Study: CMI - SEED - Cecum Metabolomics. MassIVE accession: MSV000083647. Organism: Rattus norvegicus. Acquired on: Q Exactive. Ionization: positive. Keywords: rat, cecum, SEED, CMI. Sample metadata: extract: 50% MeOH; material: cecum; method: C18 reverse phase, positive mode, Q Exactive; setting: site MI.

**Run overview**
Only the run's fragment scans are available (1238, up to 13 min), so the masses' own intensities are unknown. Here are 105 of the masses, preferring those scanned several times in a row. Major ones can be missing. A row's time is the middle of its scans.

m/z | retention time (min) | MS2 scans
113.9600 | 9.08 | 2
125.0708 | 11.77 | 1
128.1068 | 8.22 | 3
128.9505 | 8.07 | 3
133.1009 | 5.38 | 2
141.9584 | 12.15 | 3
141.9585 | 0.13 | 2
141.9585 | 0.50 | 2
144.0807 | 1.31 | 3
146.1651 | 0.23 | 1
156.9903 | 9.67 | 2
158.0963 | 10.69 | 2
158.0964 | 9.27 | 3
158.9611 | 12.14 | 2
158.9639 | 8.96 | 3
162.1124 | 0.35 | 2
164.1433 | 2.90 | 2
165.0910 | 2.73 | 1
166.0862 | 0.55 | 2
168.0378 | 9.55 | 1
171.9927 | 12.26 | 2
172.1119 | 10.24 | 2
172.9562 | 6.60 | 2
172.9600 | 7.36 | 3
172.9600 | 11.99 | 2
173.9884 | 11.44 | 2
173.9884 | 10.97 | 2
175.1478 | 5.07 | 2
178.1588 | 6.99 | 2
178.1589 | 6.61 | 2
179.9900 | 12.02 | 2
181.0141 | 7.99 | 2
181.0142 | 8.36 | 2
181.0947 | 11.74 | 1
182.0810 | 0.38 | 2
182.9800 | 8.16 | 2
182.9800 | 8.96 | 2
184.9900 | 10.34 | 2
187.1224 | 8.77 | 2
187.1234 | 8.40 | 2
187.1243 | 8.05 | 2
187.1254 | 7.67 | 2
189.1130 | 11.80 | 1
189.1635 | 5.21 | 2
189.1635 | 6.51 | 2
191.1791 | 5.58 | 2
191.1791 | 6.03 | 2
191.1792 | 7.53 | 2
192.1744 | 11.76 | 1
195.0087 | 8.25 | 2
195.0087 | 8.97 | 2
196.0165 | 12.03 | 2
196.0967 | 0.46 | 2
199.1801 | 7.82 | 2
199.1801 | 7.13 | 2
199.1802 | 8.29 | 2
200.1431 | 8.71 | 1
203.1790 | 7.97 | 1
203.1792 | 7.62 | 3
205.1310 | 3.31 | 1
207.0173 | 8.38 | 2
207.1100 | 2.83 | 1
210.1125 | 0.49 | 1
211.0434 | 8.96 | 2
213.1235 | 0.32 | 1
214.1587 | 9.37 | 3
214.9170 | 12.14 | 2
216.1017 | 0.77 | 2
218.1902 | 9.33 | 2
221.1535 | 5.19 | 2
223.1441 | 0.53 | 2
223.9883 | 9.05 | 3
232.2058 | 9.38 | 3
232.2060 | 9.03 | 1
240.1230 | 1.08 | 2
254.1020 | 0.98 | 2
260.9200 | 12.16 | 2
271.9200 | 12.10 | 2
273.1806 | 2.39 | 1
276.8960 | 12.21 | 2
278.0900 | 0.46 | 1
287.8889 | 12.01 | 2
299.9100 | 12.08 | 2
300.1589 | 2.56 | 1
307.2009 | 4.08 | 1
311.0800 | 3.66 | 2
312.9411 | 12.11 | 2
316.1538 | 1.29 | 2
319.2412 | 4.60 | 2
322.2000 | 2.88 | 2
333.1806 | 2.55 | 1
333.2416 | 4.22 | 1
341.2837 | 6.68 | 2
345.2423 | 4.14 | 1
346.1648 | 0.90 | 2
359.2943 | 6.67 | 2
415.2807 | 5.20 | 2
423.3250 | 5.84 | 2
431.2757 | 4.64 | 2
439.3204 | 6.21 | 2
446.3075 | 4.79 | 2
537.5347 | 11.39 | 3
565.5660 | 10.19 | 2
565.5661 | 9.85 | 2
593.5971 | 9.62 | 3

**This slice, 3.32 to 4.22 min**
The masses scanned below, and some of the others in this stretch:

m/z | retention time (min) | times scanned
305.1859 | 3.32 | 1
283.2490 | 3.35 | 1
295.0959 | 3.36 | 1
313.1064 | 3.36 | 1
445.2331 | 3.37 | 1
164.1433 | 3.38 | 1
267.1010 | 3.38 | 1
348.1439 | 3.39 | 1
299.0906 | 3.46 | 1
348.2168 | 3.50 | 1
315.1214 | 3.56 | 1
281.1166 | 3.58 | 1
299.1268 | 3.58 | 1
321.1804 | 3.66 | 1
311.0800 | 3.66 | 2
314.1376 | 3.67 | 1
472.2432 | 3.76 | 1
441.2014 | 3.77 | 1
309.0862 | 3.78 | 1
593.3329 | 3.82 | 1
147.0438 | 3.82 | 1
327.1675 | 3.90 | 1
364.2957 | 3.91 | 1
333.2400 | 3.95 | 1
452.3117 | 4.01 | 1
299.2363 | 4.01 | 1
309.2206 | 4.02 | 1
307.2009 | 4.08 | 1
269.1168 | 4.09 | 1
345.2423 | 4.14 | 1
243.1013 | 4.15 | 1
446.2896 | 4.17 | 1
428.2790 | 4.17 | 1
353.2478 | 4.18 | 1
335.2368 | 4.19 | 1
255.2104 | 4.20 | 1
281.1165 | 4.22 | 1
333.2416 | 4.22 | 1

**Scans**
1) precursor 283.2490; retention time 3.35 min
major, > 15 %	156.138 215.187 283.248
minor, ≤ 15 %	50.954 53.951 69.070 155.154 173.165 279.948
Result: C15H31N4O+; most likely C15H30N4O as [M+H]+. No structure assigned.
Annotated peaks:
m/z 69.070 C5H9+
m/z 155.154 C9H19N2+
m/z 156.138 C9H18NO+
m/z 173.165 C9H21N2O+
m/z 215.187 C10H23N4O+ loss of C5H8
m/z 283.248 C15H31N4O+ (precursor)

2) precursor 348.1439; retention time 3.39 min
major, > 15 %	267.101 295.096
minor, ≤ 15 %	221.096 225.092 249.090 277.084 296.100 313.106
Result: Composition C18H22NO6+; not identified further.
Annotated peaks:
m/z 221.096 C16H13O+
m/z 225.092 C15H13O2+
m/z 249.090 C17H13O2+
m/z 267.101 C17H15O3+
m/z 295.096 C18H15O4+ loss of 2 H2O + NH3
m/z 313.106 C18H17O5+ loss of H2O + NH3

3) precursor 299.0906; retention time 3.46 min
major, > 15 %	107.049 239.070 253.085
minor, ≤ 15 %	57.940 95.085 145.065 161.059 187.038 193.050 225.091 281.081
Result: Composition C17H15O5+; not identified further.
Annotated peaks:
m/z 107.049 C7H7O+
m/z 161.059 C10H9O2+
m/z 239.070 C15H11O3+ loss of C2H4O2
m/z 253.085 C16H13O3+ loss of CH2O2
m/z 281.081 C17H13O4+ loss of H2O

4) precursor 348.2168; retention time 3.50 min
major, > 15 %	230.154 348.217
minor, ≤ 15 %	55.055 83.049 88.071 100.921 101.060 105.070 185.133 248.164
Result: Ion formula probably C20H30NO4+.
Possible structures for C20H30NO4 [M]+ (probability):
O=C(O)CCCCCCCC=Cc1cccc[n+]1CCCCC(=O)O (in silico), p=0.13
O=C(O)CCCCCCCC=Cc1ccc[n+](CCCCC(=O)O)c1 (in silico), p=0.04
other, p=0.83
Annotated peaks:
m/z 55.055 C4H7+
m/z 83.049 C5H7O+
m/z 101.060 C5H9O2+
m/z 105.070 C8H9+
m/z 230.154 C15H20NO+
m/z 248.164 C15H22NO2+
m/z 348.217 C20H30NO4+ (precursor)

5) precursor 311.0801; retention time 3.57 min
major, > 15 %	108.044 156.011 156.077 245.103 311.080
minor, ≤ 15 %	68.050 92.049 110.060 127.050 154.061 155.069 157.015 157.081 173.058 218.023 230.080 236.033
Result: Level 2: Sulfadimethoxine | C12H14N4O4S | [M+H]+ | COc1cc(NS(=O)(=O)c2ccc(N)cc2)nc(OC)n1 Ambiguous: Sulfadoxine (COc1ncnc(NS(=O)(=O)c2ccc(N)cc2)c1OC) fits too.
Annotated peaks:
m/z 92.049 C6H6N+
m/z 108.044 C6H6NO+
m/z 110.060 C6H8NO+
m/z 127.050 C5H7N2O2+
m/z 154.061 C6H8N3O2+
m/z 156.011 C6H6NO2S+
m/z 156.077 C6H10N3O2+
m/z 218.023 C6H8N3O4S+ loss of C6H7N
m/z 245.103 C12H13N4O2+ loss of H2O2S
m/z 311.080 C12H15N4O4S+ (precursor)

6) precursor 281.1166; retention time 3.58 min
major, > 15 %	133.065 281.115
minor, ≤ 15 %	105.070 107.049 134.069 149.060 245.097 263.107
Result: Composition C18H17O3+; not identified further.
Annotated peaks:
m/z 133.065 C9H9O+
m/z 149.060 C9H9O2+
m/z 245.097 C18H13O+ loss of 2 H2O
m/z 263.107 C18H15O2+ loss of H2O
m/z 281.115 C18H17O3+ (precursor)

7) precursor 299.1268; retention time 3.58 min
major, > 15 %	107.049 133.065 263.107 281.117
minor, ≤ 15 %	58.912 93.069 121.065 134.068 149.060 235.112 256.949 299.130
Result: Enterolactone, C18H18O4, [M+H]+, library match (level 2). SMILES O=C1OCC(Cc2cccc(O)c2)C1Cc1cccc(O)c1.
Annotated peaks:
m/z 107.049 C7H7O+
m/z 121.065 C8H9O+
m/z 133.065 C9H9O+
m/z 149.060 C9H9O2+
m/z 235.112 C17H15O+ loss of CH2O2 + H2O
m/z 263.107 C18H15O2+ loss of 2 H2O
m/z 281.117 C18H17O3+ loss of H2O
m/z 299.130 C18H19O4+ (precursor)

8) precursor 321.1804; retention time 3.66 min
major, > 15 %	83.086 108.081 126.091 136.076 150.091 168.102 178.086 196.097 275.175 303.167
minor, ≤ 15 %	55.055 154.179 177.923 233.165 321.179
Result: C17H25N2O4+; most likely C17H24N2O4 as [M+H]+. No structure assigned.
Annotated peaks:
m/z 55.055 C4H7+
m/z 83.086 C6H11+
m/z 108.081 C7H10N+
m/z 126.091 C7H12NO+
m/z 136.076 C8H10NO+
m/z 150.091 C9H12NO+
m/z 168.102 C9H14NO2+
m/z 178.086 C10H12NO2+
m/z 196.097 C10H14NO3+
m/z 233.165 C14H21N2O+ loss of C3H4O3
m/z 275.175 C16H23N2O2+ loss of CH2O2
m/z 321.179 C17H25N2O4+ (precursor)

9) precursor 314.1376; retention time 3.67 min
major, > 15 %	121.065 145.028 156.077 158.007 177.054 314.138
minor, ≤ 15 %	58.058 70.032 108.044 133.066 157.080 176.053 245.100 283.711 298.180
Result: Composition C18H20NO4+; not identified further.
Annotated peaks:
m/z 108.044 C6H6NO+
m/z 121.065 C8H9O+
m/z 145.028 C9H5O2+
m/z 177.054 C10H9O3+
m/z 314.138 C18H20NO4+ (precursor)

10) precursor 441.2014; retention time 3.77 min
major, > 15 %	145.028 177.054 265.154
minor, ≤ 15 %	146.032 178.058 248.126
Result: Diferuloyl putrescine, C24H28N2O6, [M+H]+, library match (level 2). SMILES COc1cc(C=CC(=O)NCCCCNC(=O)C=Cc2ccc(O)c(OC)c2)ccc1O.
Annotated peaks:
m/z 145.028 C9H5O2+
m/z 177.054 C10H9O3+ feruloyl acylium
m/z 265.154 C14H21N2O3+

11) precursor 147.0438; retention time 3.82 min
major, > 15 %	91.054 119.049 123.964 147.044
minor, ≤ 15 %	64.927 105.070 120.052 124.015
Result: Composition C9H7O2+; not identified further.
Annotated peaks:
m/z 91.054 C7H7+ loss of C2O2
m/z 119.049 C8H7O+ loss of CO
m/z 147.044 C9H7O2+ (precursor)

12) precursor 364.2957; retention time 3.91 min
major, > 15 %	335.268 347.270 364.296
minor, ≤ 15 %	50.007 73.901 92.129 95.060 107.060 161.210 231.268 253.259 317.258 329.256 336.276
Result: Composition C21H38N3O2+; not identified further.
Annotated peaks:
m/z 95.060 C5H7N2+
m/z 107.060 C6H7N2+
m/z 317.258 C20H33N2O+ loss of CH5NO
m/z 335.268 C20H35N2O2+ loss of CH3N
m/z 347.270 C21H35N2O2+ loss of NH3
m/z 364.296 C21H38N3O2+ (precursor)

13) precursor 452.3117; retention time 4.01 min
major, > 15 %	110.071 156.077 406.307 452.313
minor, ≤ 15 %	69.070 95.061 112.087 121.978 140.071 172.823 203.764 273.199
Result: C24H42N3O5+; most likely C24H41N3O5 as [M+H]+. No structure assigned.
Possible structures for C24H41N3O5 [M+H]+ (probability):
O=C(O)CCCCCCCCCCCCCCCCC(=O)NC(Cc1cnc[nH]1)C(=O)O (in silico), p=0.12
O=C(CCCCCCCC1OC1CCCCCCCCO)NC(Cc1cnc[nH]1)C(=O)O (in silico), p=0.04
other, p=0.84
Annotated peaks:
m/z 69.070 C5H9+
m/z 95.061 C5H7N2+
m/z 110.071 C5H8N3+
m/z 112.087 C5H10N3+
m/z 140.071 C7H10NO2+
m/z 156.077 C6H10N3O2+
m/z 406.307 C23H40N3O3+ loss of CH2O2
m/z 452.313 C24H42N3O5+ (precursor)

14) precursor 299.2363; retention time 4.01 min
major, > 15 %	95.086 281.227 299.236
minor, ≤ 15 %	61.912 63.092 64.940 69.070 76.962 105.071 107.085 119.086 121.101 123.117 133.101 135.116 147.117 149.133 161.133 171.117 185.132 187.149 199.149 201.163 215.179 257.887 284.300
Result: Composition C21H31O+; not identified further.
Possible structures (probability):
5beta-pregnan-3,20-dione, CC(=O)C1CCC2C3CCC4CC(=O)CCC4(C)C3CCC12C as [M+H-H2O]+, p=0.18
C=CC1CCC2(C)C(=CCC3C4CCC(=O)C4(C)CCC32)C1 as [M+H]+, p=0.08
other, p=0.74
Annotated peaks:
m/z 69.070 C5H9+
m/z 95.086 C7H11+
m/z 105.071 C8H9+
m/z 107.085 C8H11+
m/z 119.086 C9H11+
m/z 121.101 C9H13+
m/z 123.117 C9H15+
m/z 133.101 C10H13+
m/z 135.116 C10H15+
m/z 147.117 C11H15+
m/z 149.133 C11H17+
m/z 161.133 C12H17+
m/z 171.117 C13H15+
m/z 185.132 C14H17+
m/z 187.149 C14H19+
m/z 199.149 C15H19+
m/z 201.163 C15H21+ loss of C6H10O
m/z 215.179 C16H23+ loss of C5H8O
m/z 281.227 C21H29+ loss of H2O
m/z 299.236 C21H31O+ (precursor)

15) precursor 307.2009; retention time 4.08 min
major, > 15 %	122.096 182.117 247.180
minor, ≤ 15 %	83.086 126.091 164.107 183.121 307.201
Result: Ion formula probably C17H27N2O3+.
Annotated peaks:
m/z 83.086 C6H11+
m/z 122.096 C8H12N+
m/z 126.091 C7H12NO+
m/z 164.107 C10H14NO+
m/z 182.117 C10H16NO2+
m/z 247.180 C15H23N2O+ loss of C2H4O2
m/z 307.201 C17H27N2O3+ (precursor)

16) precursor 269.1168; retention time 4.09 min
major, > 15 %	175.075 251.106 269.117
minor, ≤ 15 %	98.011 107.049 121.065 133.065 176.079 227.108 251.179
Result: Composition C17H17O3+; not identified further.
Annotated peaks:
m/z 121.065 C8H9O+
m/z 175.075 C11H11O2+ loss of C6H6O
m/z 251.106 C17H15O2+ loss of H2O
m/z 269.117 C17H17O3+ (precursor)

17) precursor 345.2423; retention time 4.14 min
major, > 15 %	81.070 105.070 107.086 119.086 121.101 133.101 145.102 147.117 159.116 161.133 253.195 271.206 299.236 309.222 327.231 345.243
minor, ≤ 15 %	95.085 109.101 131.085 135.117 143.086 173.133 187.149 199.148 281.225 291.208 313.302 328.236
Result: Composition C22H33O3+; not identified further.
Possible structures (probability):
Dinorhyocholic acid, CC(C(=O)O)C1CCC2C3C(O)C(O)C4CC(O)CCC4(C)C3CCC12C as [M+H-2H2O]+, p=0.17
CC1C(=O)OC2CC3C4CCC5CC6OC6CC5(C)C4CCC3(C)C21 as [M+H]+, p=0.09
CC1C(=O)OC2CC3C4CCC5CC(O)C(O)CC5(C)C4CCC3(C)C21 as [M+H-H2O]+, p=0.07
CC(C(=O)O)C1CCC2C3CC(=O)C45CC4CCC5(C)C3CCC12C as [M+H]+, p=0.04
CC1C(=O)OC2CC3C4CCC5CC(=O)CCC5(C)C4CCC3(C)C21 as [M+H]+, p=0.04
other, p=0.59
Annotated peaks:
m/z 81.070 C6H9+
m/z 95.085 C7H11+
m/z 105.070 C8H9+
m/z 107.086 C8H11+
m/z 109.101 C8H13+
m/z 119.086 C9H11+
m/z 121.101 C9H13+
m/z 131.085 C10H11+
m/z 133.101 C10H13+
m/z 135.117 C10H15+
m/z 143.086 C11H11+
m/z 145.102 C11H13+
m/z 147.117 C11H15+
m/z 159.116 C12H15+
m/z 161.133 C12H17+
m/z 173.133 C13H17+
m/z 187.149 C14H19+
m/z 199.148 C15H19+
m/z 253.195 C19H25+ loss of C3H8O3
m/z 271.206 C19H27O+ loss of C3H6O2
m/z 281.225 C21H29+ loss of CH2O2 + H2O
m/z 299.236 C21H31O+ loss of CH2O2
m/z 309.222 C22H29O+ loss of 2 H2O
m/z 327.231 C22H31O2+ loss of H2O
m/z 345.243 C22H33O3+ (precursor)

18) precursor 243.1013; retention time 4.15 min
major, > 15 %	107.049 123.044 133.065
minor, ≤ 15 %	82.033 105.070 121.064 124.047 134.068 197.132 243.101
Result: Level 2: Equol | C15H14O3 | [M+H]+ | Oc1ccc(C2COc3cc(O)ccc3C2)cc1.
Annotated peaks:
m/z 105.070 C8H9+
m/z 107.049 C7H7O+ hydroxybenzyl
m/z 121.064 C8H9O+
m/z 123.044 C7H7O2+
m/z 133.065 C9H9O+
m/z 243.101 C15H15O3+ (precursor)

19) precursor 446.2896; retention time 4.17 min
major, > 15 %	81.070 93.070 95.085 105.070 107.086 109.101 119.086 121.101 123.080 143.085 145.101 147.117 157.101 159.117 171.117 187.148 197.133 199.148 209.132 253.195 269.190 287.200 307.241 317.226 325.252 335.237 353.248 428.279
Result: Composition C26H40NO5+; not identified further.
Annotated peaks:
m/z 81.070 C6H9+
m/z 93.070 C7H9+
m/z 95.085 C7H11+
m/z 105.070 C8H9+
m/z 107.086 C8H11+
m/z 109.101 C8H13+
m/z 119.086 C9H11+
m/z 121.101 C9H13+
m/z 123.080 C8H11O+
m/z 143.085 C11H11+
m/z 145.101 C11H13+
m/z 147.117 C11H15+
m/z 157.101 C12H13+
m/z 159.117 C12H15+
m/z 171.117 C13H15+
m/z 187.148 C14H19+
m/z 197.133 C15H17+
m/z 199.148 C15H19+
m/z 209.132 C16H17+
m/z 253.195 C19H25+
m/z 269.190 C19H25O+
m/z 287.200 C19H27O2+
m/z 307.241 C23H31+
m/z 317.226 C24H29+
m/z 325.252 C23H33O+
m/z 335.237 C24H31O+
m/z 353.248 C24H33O2+ loss of C2H7NO3
m/z 428.279 C26H38NO4+ loss of H2O

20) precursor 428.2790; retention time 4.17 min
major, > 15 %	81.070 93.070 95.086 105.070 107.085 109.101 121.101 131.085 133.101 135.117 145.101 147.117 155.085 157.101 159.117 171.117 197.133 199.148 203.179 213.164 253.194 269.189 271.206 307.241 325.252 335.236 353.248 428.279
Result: Composition C26H38NO4+; not identified further.
Annotated peaks:
m/z 81.070 C6H9+
m/z 93.070 C7H9+
m/z 95.086 C7H11+
m/z 105.070 C8H9+
m/z 107.085 C8H11+
m/z 109.101 C8H13+
m/z 121.101 C9H13+
m/z 131.085 C10H11+
m/z 133.101 C10H13+
m/z 135.117 C10H15+
m/z 145.101 C11H13+
m/z 147.117 C11H15+
m/z 155.085 C12H11+
m/z 157.101 C12H13+
m/z 159.117 C12H15+
m/z 171.117 C13H15+
m/z 197.133 C15H17+
m/z 199.148 C15H19+
m/z 203.179 C15H23+
m/z 213.164 C16H21+
m/z 253.194 C19H25+
m/z 269.189 C19H25O+
m/z 271.206 C19H27O+
m/z 307.241 C23H31+
m/z 325.252 C23H33O+
m/z 335.236 C24H31O+ loss of C2H7NO3
m/z 353.248 C24H33O2+ loss of C2H5NO2
m/z 428.279 C26H38NO4+ (precursor)

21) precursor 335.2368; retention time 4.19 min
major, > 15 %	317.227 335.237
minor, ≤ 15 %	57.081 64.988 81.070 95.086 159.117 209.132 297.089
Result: Ion formula probably C24H31O+.
Annotated peaks:
m/z 81.070 C6H9+
m/z 95.086 C7H11+
m/z 159.117 C12H15+
m/z 209.132 C16H17+
m/z 317.227 C24H29+ loss of H2O
m/z 335.237 C24H31O+ (precursor)

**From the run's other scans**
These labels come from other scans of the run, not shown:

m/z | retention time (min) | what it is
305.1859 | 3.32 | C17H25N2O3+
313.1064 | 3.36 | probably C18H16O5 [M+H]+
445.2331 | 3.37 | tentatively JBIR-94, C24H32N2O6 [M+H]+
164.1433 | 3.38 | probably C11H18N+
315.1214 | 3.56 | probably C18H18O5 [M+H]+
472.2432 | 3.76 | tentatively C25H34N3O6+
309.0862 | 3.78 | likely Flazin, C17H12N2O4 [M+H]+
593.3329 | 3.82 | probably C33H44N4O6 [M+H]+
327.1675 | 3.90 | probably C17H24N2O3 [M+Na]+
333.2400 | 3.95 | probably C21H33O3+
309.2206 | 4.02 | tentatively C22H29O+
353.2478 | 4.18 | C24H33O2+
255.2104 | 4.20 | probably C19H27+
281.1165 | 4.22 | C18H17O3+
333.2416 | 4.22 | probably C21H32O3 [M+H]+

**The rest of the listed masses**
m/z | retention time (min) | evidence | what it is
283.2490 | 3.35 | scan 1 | probably C15H30N4O [M+H]+
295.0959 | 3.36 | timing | probably [M+H-H2O]+ of the molecule that gives 313.1064 (C18H16O5)
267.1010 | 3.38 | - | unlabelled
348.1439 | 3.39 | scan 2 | C18H22NO6+
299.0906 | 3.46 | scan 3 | C17H15O5+
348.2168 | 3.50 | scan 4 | tentatively C20H30NO4+
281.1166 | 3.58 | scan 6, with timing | probably [M+H-H2O]+ of the molecule that gives 299.1268 (putatively Enterolactone)
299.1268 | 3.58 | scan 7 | putatively Enterolactone, C18H18O4 [M+H]+
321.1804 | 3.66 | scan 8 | probably C17H24N2O4 [M+H]+
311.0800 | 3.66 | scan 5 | putatively Sulfadimethoxine or an isomer, C12H14N4O4S [M+H]+, often an added standard
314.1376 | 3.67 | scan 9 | C18H20NO4+
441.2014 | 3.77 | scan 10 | putatively Diferuloyl putrescine, C24H28N2O6 [M+H]+
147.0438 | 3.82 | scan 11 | C9H7O2+
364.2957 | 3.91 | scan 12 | C21H38N3O2+
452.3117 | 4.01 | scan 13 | probably C24H41N3O5 [M+H]+
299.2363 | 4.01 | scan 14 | C21H31O+
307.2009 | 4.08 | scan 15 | tentatively C17H27N2O3+
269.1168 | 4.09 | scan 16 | C17H17O3+
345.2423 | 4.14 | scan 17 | C22H33O3+
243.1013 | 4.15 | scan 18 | putatively Equol, C15H14O3 [M+H]+
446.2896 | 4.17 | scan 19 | C26H40NO5+
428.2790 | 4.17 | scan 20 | C26H38NO4+
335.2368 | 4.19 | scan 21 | tentatively C24H31O+

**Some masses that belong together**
- At 3.36 min, 2 masses probably come from one molecule, C18H16O5: 313.1064 [M+H]+ and 295.0959 [M+H-H2O]+.
- At 3.58 min, 2 masses probably come from one molecule, putatively Enterolactone (C18H18O4): 299.1268 [M+H]+ and 281.1166 [M+H-H2O]+.